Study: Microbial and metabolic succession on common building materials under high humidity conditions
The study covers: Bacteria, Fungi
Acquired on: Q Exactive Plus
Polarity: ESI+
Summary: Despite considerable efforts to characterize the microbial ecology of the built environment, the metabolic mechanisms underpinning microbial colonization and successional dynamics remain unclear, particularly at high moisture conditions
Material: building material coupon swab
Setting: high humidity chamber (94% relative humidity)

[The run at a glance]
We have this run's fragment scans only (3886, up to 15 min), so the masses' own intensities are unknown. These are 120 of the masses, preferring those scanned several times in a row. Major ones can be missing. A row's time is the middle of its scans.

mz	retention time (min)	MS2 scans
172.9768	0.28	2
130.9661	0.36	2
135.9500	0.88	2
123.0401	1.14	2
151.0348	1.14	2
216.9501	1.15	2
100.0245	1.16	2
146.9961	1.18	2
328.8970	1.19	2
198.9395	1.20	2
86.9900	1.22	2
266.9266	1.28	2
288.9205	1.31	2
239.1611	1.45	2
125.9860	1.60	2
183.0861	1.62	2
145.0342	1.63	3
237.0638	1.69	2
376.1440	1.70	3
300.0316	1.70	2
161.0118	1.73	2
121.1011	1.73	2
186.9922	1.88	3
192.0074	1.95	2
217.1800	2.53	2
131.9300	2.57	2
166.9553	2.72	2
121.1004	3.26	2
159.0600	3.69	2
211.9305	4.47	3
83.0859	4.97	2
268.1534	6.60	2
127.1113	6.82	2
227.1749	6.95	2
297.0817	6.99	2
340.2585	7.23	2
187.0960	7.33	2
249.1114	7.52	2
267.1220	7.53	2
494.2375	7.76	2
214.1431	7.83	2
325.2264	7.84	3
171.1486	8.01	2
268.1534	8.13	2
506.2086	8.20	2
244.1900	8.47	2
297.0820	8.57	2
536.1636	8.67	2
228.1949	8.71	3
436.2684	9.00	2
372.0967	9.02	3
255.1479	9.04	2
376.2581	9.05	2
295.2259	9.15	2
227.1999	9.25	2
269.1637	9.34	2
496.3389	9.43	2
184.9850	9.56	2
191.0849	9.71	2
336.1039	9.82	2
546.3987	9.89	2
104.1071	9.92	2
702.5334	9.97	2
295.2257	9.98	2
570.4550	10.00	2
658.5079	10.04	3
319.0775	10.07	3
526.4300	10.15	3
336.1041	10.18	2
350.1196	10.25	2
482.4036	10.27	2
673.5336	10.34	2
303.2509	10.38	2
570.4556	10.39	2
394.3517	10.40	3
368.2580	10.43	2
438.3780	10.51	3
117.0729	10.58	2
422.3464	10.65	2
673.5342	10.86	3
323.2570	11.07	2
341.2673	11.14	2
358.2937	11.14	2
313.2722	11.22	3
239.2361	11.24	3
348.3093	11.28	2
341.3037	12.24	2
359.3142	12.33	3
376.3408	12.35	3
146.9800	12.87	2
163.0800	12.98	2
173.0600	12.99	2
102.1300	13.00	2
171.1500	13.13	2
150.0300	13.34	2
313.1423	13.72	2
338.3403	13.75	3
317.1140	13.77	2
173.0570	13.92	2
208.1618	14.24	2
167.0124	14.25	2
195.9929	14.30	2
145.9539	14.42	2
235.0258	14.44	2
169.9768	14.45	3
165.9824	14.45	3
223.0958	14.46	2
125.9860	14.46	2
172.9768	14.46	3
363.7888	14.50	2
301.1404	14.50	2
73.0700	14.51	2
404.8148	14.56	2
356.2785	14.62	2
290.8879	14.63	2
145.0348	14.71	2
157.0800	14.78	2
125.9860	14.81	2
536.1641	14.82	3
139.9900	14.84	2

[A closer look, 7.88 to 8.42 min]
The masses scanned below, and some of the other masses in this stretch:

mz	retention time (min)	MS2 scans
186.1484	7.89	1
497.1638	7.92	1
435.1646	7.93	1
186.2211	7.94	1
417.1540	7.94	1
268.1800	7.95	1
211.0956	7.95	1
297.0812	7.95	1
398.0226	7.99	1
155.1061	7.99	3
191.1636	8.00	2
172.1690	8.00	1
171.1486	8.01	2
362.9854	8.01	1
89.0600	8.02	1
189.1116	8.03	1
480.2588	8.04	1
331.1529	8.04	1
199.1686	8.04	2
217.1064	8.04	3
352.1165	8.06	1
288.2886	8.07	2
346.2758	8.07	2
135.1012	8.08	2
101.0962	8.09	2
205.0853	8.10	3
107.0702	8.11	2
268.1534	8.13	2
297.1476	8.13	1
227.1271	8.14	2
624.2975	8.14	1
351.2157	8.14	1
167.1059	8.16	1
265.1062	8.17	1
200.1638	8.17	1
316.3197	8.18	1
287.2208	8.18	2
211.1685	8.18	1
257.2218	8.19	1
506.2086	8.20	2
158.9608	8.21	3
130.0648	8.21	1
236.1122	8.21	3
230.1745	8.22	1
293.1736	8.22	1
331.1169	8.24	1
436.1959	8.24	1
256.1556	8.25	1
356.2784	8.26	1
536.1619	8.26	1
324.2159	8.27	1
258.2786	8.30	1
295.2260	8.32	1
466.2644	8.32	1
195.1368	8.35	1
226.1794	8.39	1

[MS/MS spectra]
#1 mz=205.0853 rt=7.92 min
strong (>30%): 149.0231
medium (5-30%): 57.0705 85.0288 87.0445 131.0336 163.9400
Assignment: Tentatively Monobutyl phthalate, CCCCOC(=O)c1ccccc1C(=O)O (C12H14O4, [M+H-H2O]+).
Peak assignments:
  57.0705 = C4H9+
  85.0288 = C4H5O2+
  87.0445 = C4H7O2+
  149.0231 = C8H5O3+ loss of C4H8
Structure candidates for C12H14O4 [M+H-H2O]+, most likely first:
  Monobutyl phthalate, CCCCOC(=O)c1ccccc1C(=O)O (0.64)
  other (0.36)

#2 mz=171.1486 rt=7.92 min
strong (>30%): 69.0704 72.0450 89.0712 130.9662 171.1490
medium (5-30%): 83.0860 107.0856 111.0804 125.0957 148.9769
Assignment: Ion formula C9H19N2O+; adduct and structure open.
Peak assignments:
  69.0704 = C5H9+
  72.0450 = C3H6NO+ loss of C6H13N
  83.0860 = C6H11+ loss of C3H8N2O
  89.0712 = C3H9N2O+ loss of C6H10
  107.0856 = C8H11+
  111.0804 = C7H11O+ loss of C2H8N2
  125.0957 = C8H13O+ loss of CH6N2
  171.1490 = C9H19N2O+ precursor

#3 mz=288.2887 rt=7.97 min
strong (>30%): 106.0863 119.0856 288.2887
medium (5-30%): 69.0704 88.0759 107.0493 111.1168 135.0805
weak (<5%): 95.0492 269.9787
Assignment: Ion formula C17H38NO2+; adduct and structure open.
Peak assignments:
  69.0704 = C5H9+
  88.0759 = C4H10NO+
  106.0863 = C4H12NO2+
  111.1168 = C8H15+
  288.2887 = C17H38NO2+ precursor

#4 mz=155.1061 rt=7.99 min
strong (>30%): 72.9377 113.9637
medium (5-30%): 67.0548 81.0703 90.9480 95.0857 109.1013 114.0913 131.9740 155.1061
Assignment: C9H15O2+; most likely C9H14O2 as [M+H]+. No structure assigned. Much of the strong signal is not assigned to this ion.

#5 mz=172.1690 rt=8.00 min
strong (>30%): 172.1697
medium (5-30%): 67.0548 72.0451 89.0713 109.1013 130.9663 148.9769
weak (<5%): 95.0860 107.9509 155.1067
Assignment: C10H22NO+; most likely C10H21NO as [M+H]+. No structure assigned.

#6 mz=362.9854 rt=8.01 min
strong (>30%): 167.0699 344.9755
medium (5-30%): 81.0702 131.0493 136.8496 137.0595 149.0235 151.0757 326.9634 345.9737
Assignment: Neutral losses: H2O to 344.9755. By mass alone: 81.0702 C6H9+. Formula candidates: C16H12BrO5+ 0.50.

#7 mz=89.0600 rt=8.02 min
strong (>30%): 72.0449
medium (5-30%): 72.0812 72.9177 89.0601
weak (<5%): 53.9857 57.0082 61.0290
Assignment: Tentative composition C4H9O2+. May be an in-source fragment. Much of the strong signal is not assigned to this ion.

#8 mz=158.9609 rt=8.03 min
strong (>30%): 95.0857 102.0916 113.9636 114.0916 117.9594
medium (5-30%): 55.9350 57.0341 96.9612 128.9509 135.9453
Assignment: Reads as iron adduct ion (FeC3H5NO3+).

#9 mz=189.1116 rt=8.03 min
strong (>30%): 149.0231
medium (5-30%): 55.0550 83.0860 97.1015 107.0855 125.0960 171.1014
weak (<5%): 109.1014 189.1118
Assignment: Tentatively Azelaic acid, O=C(O)CCCCCCCC(=O)O (C9H16O4, [M+H]+). Much of the strong signal is not assigned to this ion.

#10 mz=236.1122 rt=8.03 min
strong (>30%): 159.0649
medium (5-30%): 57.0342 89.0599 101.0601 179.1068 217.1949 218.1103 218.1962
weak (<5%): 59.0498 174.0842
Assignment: [M+NH4]+ of C9H14O6, probably triacetin, CC(=O)OCC(COC(C)=O)OC(C)=O. Class: Carboxylic acids and derivatives.
Peak assignments:
  57.0342 = C3H5O+
  59.0498 = C3H7O+
  89.0599 = C4H9O2+
  101.0601 = C5H9O2+
  159.0649 = C7H11O4+ loss of C2H7NO2
Structure candidates for C9H14O6 [M+NH4]+, most likely first:
  triacetin, CC(=O)OCC(COC(C)=O)OC(C)=O (0.71)
  1,1-diacetyloxypropan-2-yl acetate, CC(=O)OC(C)C(OC(C)=O)OC(C)=O (0.06)
  other (0.23)

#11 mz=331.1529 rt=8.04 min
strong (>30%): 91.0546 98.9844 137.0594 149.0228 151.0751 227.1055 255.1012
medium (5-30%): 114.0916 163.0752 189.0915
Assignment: C19H23O5+; most likely C19H22O5 as [M+H]+. No structure assigned.
Peak assignments:
  91.0546 = C7H7+
  137.0594 = C8H9O2+
  149.0228 = C8H5O3+
  151.0751 = C9H11O2+
  163.0752 = C10H11O2+
  189.0915 = C12H13O2+
  227.1055 = C15H15O2+
  255.1012 = C16H15O3+ loss of C3H8O2

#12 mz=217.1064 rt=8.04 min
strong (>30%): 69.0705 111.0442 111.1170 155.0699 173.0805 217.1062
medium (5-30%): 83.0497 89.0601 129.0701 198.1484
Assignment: C10H17O5+; most likely C10H16O5 as [M+H]+. No structure assigned.
Peak assignments:
  69.0705 = C5H9+
  83.0497 = C5H7O+
  89.0601 = C4H9O2+
  111.0442 = C6H7O2+
  111.1170 = C8H15+
  155.0699 = C8H11O3+ loss of C2H6O2
  173.0805 = C8H13O4+ loss of C2H4O
  217.1062 = C10H17O5+ precursor

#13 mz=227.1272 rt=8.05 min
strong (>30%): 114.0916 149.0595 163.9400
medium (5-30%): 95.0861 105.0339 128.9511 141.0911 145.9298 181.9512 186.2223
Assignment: C12H19O4+; most likely C12H18O4 as [M+H]+. No structure assigned. Much of the strong signal is not assigned to this ion.

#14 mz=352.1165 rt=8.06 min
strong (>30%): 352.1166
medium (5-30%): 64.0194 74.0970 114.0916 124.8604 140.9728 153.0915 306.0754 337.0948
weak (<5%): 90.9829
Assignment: Tentatively Oxoglaucine, COc1cc2c(cc1OC)-c1c(OC)c(OC)cc3ccnc(c13)C2=O (C20H17NO5, [M+H]+).

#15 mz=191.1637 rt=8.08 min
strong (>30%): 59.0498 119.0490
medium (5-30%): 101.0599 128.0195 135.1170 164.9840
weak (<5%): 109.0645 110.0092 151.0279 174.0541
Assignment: Ion formula C10H23O3+; adduct and structure open. A better scan would help confirm this. Much of the strong signal is not assigned to this ion.

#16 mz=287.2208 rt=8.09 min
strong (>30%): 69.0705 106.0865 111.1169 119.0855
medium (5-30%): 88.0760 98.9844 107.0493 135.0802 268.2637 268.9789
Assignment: [M+H]+ of C16H30O4, probably 2,2,4-Trimethyl-1,3-pentadienol diisobutyrate, CC(C)C(=O)OCC(C)(C)C(OC(=O)C(C)C)C(C)C.
Peak assignments:
  69.0705 = C5H9+
  107.0493 = C7H7O+
  111.1169 = C8H15+
  119.0855 = C9H11+
  135.0802 = C9H11O+
Structure candidates for C16H30O4 [M+H]+, most likely first:
  2,2,4-Trimethyl-1,3-pentadienol diisobutyrate, CC(C)C(=O)OCC(C)(C)C(OC(=O)C(C)C)C(C)C (0.79)
  other (0.21)

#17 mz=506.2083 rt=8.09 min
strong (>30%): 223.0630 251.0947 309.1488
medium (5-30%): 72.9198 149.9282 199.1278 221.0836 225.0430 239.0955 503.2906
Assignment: Reads as siloxane background ion.

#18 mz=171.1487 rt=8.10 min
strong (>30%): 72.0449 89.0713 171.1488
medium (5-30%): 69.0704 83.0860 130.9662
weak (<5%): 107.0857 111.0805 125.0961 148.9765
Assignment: C9H19N2O+; most likely C9H18N2O as [M+H]+. No structure assigned.
Peak assignments:
  69.0704 = C5H9+
  72.0449 = C3H6NO+ loss of C6H13N
  83.0860 = C6H11+ loss of C3H8N2O
  89.0713 = C3H9N2O+ loss of C6H10
  107.0857 = C8H11+
  111.0805 = C7H11O+ loss of C2H8N2
  125.0961 = C8H13O+ loss of CH6N2
  171.1488 = C9H19N2O+ precursor
Structure candidates for C9H18N2O [M+H]+, most likely first:
  3-Cyclohexyl-1,1-dimethylurea, CN(C)C(=O)NC1CCCCC1 (0.46)
  other (0.54)

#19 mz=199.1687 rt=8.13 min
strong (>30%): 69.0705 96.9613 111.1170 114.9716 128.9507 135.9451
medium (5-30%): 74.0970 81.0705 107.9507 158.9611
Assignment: C12H23O2+; most likely C12H22O2 as [M+H]+. No structure assigned. Much of the strong signal is not assigned to this ion.

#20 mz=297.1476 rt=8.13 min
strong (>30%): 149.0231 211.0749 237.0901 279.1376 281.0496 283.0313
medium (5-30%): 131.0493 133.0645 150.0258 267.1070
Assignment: C19H21O3+; most likely C19H20O3 as [M+H]+. No structure assigned.
Peak assignments:
  131.0493 = C9H7O+
  133.0645 = C9H9O+
  149.0231 = C8H5O3+
  211.0749 = C14H11O2+ loss of C5H10O
  237.0901 = C16H13O2+ loss of C3H8O
  279.1376 = C19H19O2+ loss of H2O
Structure candidates for C19H20O3 [M+H]+, most likely first:
  Cryptotanshinone, CC1COC2=C1C(=O)C(=O)c1c2ccc2c1CCCC2(C)C (0.18)
  2-(2,3,4,5,6-pentamethylbenzoyl)benzoic acid, Cc1c(C)c(C)c(C(=O)c2ccccc2C(=O)O)c(C)c1C (0.05)
  other (0.77)

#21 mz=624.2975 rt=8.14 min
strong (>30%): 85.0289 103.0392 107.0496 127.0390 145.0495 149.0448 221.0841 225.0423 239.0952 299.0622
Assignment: Ion formula C31H46NO12+; adduct and structure open. A better scan would help confirm this.
Peak assignments:
  85.0289 = C4H5O2+
  103.0392 = C4H7O3+
  107.0496 = C7H7O+
  127.0390 = C6H7O3+
  145.0495 = C6H9O4+
  149.0448 = C5H9O5+
  221.0841 = C15H11NO+•
  225.0423 = C13H7NO3+•
  239.0952 = C15H13NO2+•
  299.0622 = C9H15O11+

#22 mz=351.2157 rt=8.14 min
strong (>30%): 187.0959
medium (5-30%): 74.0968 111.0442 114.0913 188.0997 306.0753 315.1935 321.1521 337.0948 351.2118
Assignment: C20H31O5+; most likely C20H30O5 as [M+H]+. No structure assigned. A better scan would help confirm this.
Peak assignments:
  111.0442 = C6H7O2+
  187.0959 = C9H15O4+

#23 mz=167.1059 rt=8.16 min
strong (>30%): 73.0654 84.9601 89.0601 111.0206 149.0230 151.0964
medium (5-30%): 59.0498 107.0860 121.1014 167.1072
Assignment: Ion formula C10H15O2+; adduct and structure open.

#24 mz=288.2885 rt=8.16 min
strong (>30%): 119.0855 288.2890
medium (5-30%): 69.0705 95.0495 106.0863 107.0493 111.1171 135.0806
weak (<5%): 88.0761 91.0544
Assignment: Ion formula C17H38NO2+; adduct and structure open.

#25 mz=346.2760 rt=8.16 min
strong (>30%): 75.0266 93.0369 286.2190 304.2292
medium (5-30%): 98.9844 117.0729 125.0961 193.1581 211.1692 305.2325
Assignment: Tentative composition C19H40NO2S+. A better scan would help confirm this.
Peak assignments:
  75.0266 = C3H7S+
  93.0369 = C3H9OS+
  117.0729 = C6H13S+
  125.0961 = C8H13O+
  211.1692 = C13H23O2+
  286.2190 = C16H32NOS+ loss of C3H8O
  304.2292 = C16H34NO2S+ loss of C3H6

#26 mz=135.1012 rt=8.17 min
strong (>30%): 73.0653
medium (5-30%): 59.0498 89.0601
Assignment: [M+H]+ of C6H14O3, probably 2-(2-Ethoxyethoxy)ethanol, CCOCCOCCO.
Peak assignments:
  59.0498 = C3H7O+ loss of C3H8O2
  73.0653 = C4H9O+ from *CCOCC
  89.0601 = C4H9O2+ loss of C2H6O
Structure candidates for C6H14O3 [M+H]+, most likely first:
  2-(2-Ethoxyethoxy)ethanol, CCOCCOCCO (0.80)
  other (0.20)

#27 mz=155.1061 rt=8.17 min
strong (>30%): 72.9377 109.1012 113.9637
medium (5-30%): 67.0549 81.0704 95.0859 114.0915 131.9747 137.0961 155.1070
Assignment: C9H15O2+; most likely C9H14O2 as [M+H]+. No structure assigned. Much of the strong signal is not assigned to this ion.

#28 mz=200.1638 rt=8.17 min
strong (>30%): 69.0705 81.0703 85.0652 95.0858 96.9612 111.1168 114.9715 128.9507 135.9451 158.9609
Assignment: Ion formula C11H22NO2+; adduct and structure open. A better scan would help confirm this. Much of the strong signal is not assigned to this ion.

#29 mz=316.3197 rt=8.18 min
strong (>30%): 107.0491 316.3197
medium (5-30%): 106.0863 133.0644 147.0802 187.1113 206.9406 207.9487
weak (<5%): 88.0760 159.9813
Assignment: Ion formula C19H42NO2+; adduct and structure open.

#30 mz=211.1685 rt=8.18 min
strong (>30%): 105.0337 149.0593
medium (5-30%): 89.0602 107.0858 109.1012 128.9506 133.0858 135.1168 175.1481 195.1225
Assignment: C13H23O2+; most likely C13H22O2 as [M+H]+. No structure assigned. Much of the strong signal is not assigned to this ion.

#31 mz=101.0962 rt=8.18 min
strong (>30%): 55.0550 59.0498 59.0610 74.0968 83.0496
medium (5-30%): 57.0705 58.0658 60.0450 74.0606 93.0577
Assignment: C6H13O+; most likely C6H12O as [M+H]+. No structure assigned.

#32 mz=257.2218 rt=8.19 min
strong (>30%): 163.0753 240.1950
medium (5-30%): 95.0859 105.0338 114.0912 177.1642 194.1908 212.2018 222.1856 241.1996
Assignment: C14H29N2O2+; most likely C14H25NO2 as [M+NH4]+. No structure assigned.
Peak assignments:
  95.0859 = C7H11+
  105.0338 = C7H5O+
  114.0912 = C6H12NO+
  177.1642 = C13H21+
  194.1908 = C13H24N+ loss of CH5NO2
  212.2018 = C13H26NO+ loss of CH3NO
  222.1856 = C14H24NO+ loss of H2O + NH3
  240.1950 = C14H26NO2+ loss of NH3

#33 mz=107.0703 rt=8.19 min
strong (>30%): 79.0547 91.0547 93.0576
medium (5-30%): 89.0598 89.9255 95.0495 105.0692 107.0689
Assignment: Ion formula C4H11O3+; adduct and structure open. A better scan would help confirm this. Much of the strong signal is not assigned to this ion.

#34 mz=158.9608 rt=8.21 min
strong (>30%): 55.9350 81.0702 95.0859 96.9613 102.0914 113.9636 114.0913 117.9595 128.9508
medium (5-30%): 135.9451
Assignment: Reads as iron adduct ion (FeC3H5NO3+).

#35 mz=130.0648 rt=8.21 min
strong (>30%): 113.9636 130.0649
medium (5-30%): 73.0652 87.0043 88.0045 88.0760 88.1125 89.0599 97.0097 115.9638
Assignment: Tentative composition C9H8N+. The call may need more than this one scan. Much of the strong signal is not assigned to this ion.

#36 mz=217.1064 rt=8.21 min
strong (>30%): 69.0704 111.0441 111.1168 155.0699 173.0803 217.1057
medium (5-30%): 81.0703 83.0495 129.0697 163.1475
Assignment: C10H17O5+; most likely C10H16O5 as [M+H]+. No structure assigned.
Peak assignments:
  69.0704 = C5H9+
  81.0703 = C6H9+
  83.0495 = C5H7O+
  111.0441 = C6H7O2+
  111.1168 = C8H15+
  155.0699 = C8H11O3+ loss of C2H6O2
  173.0803 = C8H13O4+ loss of C2H4O
  217.1057 = C10H17O5+ precursor

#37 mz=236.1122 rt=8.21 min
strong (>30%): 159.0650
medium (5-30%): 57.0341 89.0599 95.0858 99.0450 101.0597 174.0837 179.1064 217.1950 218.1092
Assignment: [M+NH4]+ of C9H14O6, probably triacetin, CC(=O)OCC(COC(C)=O)OC(C)=O. Class: Carboxylic acids and derivatives.
Peak assignments:
  57.0341 = C3H5O+
  89.0599 = C4H9O2+
  95.0858 = C7H11+
  99.0450 = C5H7O2+
  101.0597 = C5H9O2+
  159.0650 = C7H11O4+ loss of C2H7NO2
Structure candidates for C9H14O6 [M+NH4]+, most likely first:
  triacetin, CC(=O)OCC(COC(C)=O)OC(C)=O (0.72)
  1,1-diacetyloxypropan-2-yl acetate, CC(=O)OC(C)C(OC(C)=O)OC(C)=O (0.06)
  other (0.22)

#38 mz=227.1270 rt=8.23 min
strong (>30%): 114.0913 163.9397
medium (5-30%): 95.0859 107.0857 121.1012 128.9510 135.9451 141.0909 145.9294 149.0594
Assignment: C12H19O4+; most likely C12H18O4 as [M+H]+. No structure assigned. Much of the strong signal is not assigned to this ion.

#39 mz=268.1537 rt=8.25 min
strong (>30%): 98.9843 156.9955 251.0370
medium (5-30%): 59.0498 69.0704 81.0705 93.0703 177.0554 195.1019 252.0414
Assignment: Tentative composition C14H22NO4+. This ion alone may not settle the call. Much of the strong signal is not assigned to this ion.

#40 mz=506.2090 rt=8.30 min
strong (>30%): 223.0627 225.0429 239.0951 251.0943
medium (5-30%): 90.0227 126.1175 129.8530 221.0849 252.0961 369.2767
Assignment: Reads as siloxane background ion.

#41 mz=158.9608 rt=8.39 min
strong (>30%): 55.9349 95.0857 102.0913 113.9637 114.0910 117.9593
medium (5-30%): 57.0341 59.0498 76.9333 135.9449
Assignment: Reads as iron adduct ion (FeC3H5NO3+).

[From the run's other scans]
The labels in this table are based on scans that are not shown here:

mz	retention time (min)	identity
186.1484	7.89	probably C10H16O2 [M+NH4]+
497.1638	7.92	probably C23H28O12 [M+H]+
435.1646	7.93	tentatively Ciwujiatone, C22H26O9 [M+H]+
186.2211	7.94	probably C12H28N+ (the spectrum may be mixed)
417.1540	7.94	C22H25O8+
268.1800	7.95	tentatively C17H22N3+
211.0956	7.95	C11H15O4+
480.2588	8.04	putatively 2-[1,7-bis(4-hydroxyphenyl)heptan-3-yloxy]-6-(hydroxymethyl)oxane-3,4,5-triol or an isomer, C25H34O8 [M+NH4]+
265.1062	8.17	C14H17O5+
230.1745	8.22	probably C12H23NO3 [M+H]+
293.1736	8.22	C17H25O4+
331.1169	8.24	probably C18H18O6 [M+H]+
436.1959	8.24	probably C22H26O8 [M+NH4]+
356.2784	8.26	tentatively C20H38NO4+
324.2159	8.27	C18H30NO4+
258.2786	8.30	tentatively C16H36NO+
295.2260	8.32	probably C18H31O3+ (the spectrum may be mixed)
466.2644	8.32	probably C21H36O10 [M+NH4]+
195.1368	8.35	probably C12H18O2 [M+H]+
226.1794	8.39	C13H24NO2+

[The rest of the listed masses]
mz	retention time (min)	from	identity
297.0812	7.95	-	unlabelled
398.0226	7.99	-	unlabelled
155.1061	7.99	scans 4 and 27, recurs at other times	probably C9H14O2 [M+H]+ (the spectrum may be mixed) (perhaps background, or a peak's tail)
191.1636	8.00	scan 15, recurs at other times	probably C10H23O3+ (the spectrum may be mixed) (perhaps background, or a peak's tail)
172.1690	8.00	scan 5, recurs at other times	probably C10H21NO [M+H]+ (perhaps background, or a peak's tail)
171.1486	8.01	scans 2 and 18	probably C9H18N2O [M+H]+
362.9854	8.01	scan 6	unlabelled
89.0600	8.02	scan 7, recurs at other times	tentatively C4H9O2+ (the spectrum may be mixed) (perhaps background, or a peak's tail)
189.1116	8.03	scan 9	tentatively Azelaic acid, C9H16O4 [M+H]+ (the spectrum may be mixed)
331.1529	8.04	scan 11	probably C19H22O5 [M+H]+
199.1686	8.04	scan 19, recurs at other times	probably C12H22O2 [M+H]+ (the spectrum may be mixed) (perhaps background, or a peak's tail)
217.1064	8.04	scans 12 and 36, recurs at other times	probably C10H16O5 [M+H]+ (perhaps background, or a peak's tail)
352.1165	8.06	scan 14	tentatively Oxoglaucine, C20H17NO5 [M+H]+
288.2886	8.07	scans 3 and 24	C17H38NO2+
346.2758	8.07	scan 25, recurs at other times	tentatively C19H40NO2S+ (perhaps background, or a peak's tail)
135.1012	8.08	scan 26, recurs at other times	likely 2-(2-Ethoxyethoxy)ethanol, C6H14O3 [M+H]+, usually a lab contaminant (perhaps background, or a peak's tail)
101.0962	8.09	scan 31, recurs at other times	probably C6H12O [M+H]+ (perhaps background, or a peak's tail)
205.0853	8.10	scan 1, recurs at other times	tentatively Monobutyl phthalate, C12H14O4 [M+H-H2O]+, usually a lab contaminant (perhaps background, or a peak's tail)
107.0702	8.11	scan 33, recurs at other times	probably C4H11O3+ (the spectrum may be mixed) (perhaps background, or a peak's tail)
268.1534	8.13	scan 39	tentatively C14H22NO4+ (the spectrum may be mixed)
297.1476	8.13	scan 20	probably C19H20O3 [M+H]+
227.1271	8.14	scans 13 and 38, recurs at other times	probably C12H18O4 [M+H]+ (the spectrum may be mixed) (perhaps background, or a peak's tail)
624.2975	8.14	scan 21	probably C31H46NO12+
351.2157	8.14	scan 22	probably C20H30O5 [M+H]+
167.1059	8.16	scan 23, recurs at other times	probably C10H15O2+ (perhaps background, or a peak's tail)
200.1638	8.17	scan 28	probably C11H22NO2+ (the spectrum may be mixed)
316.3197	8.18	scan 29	probably C19H42NO2+
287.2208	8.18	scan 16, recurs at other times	likely 2,2,4-Trimethyl-1,3-pentadienol diisobutyrate, C16H30O4 [M+H]+, usually a lab contaminant (perhaps background, or a peak's tail)
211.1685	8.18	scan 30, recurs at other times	probably C13H22O2 [M+H]+ (the spectrum may be mixed) (perhaps background, or a peak's tail)
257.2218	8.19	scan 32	probably C14H25NO2 [M+NH4]+
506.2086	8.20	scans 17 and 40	probably a siloxane background ion
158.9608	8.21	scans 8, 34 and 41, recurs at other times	probably an iron adduct ion (perhaps background, or a peak's tail)
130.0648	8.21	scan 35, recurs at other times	tentatively C9H8N+ (the spectrum may be mixed) (perhaps background, or a peak's tail)
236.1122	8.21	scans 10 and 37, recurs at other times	likely triacetin, C9H14O6 [M+NH4]+ (perhaps background, or a peak's tail)
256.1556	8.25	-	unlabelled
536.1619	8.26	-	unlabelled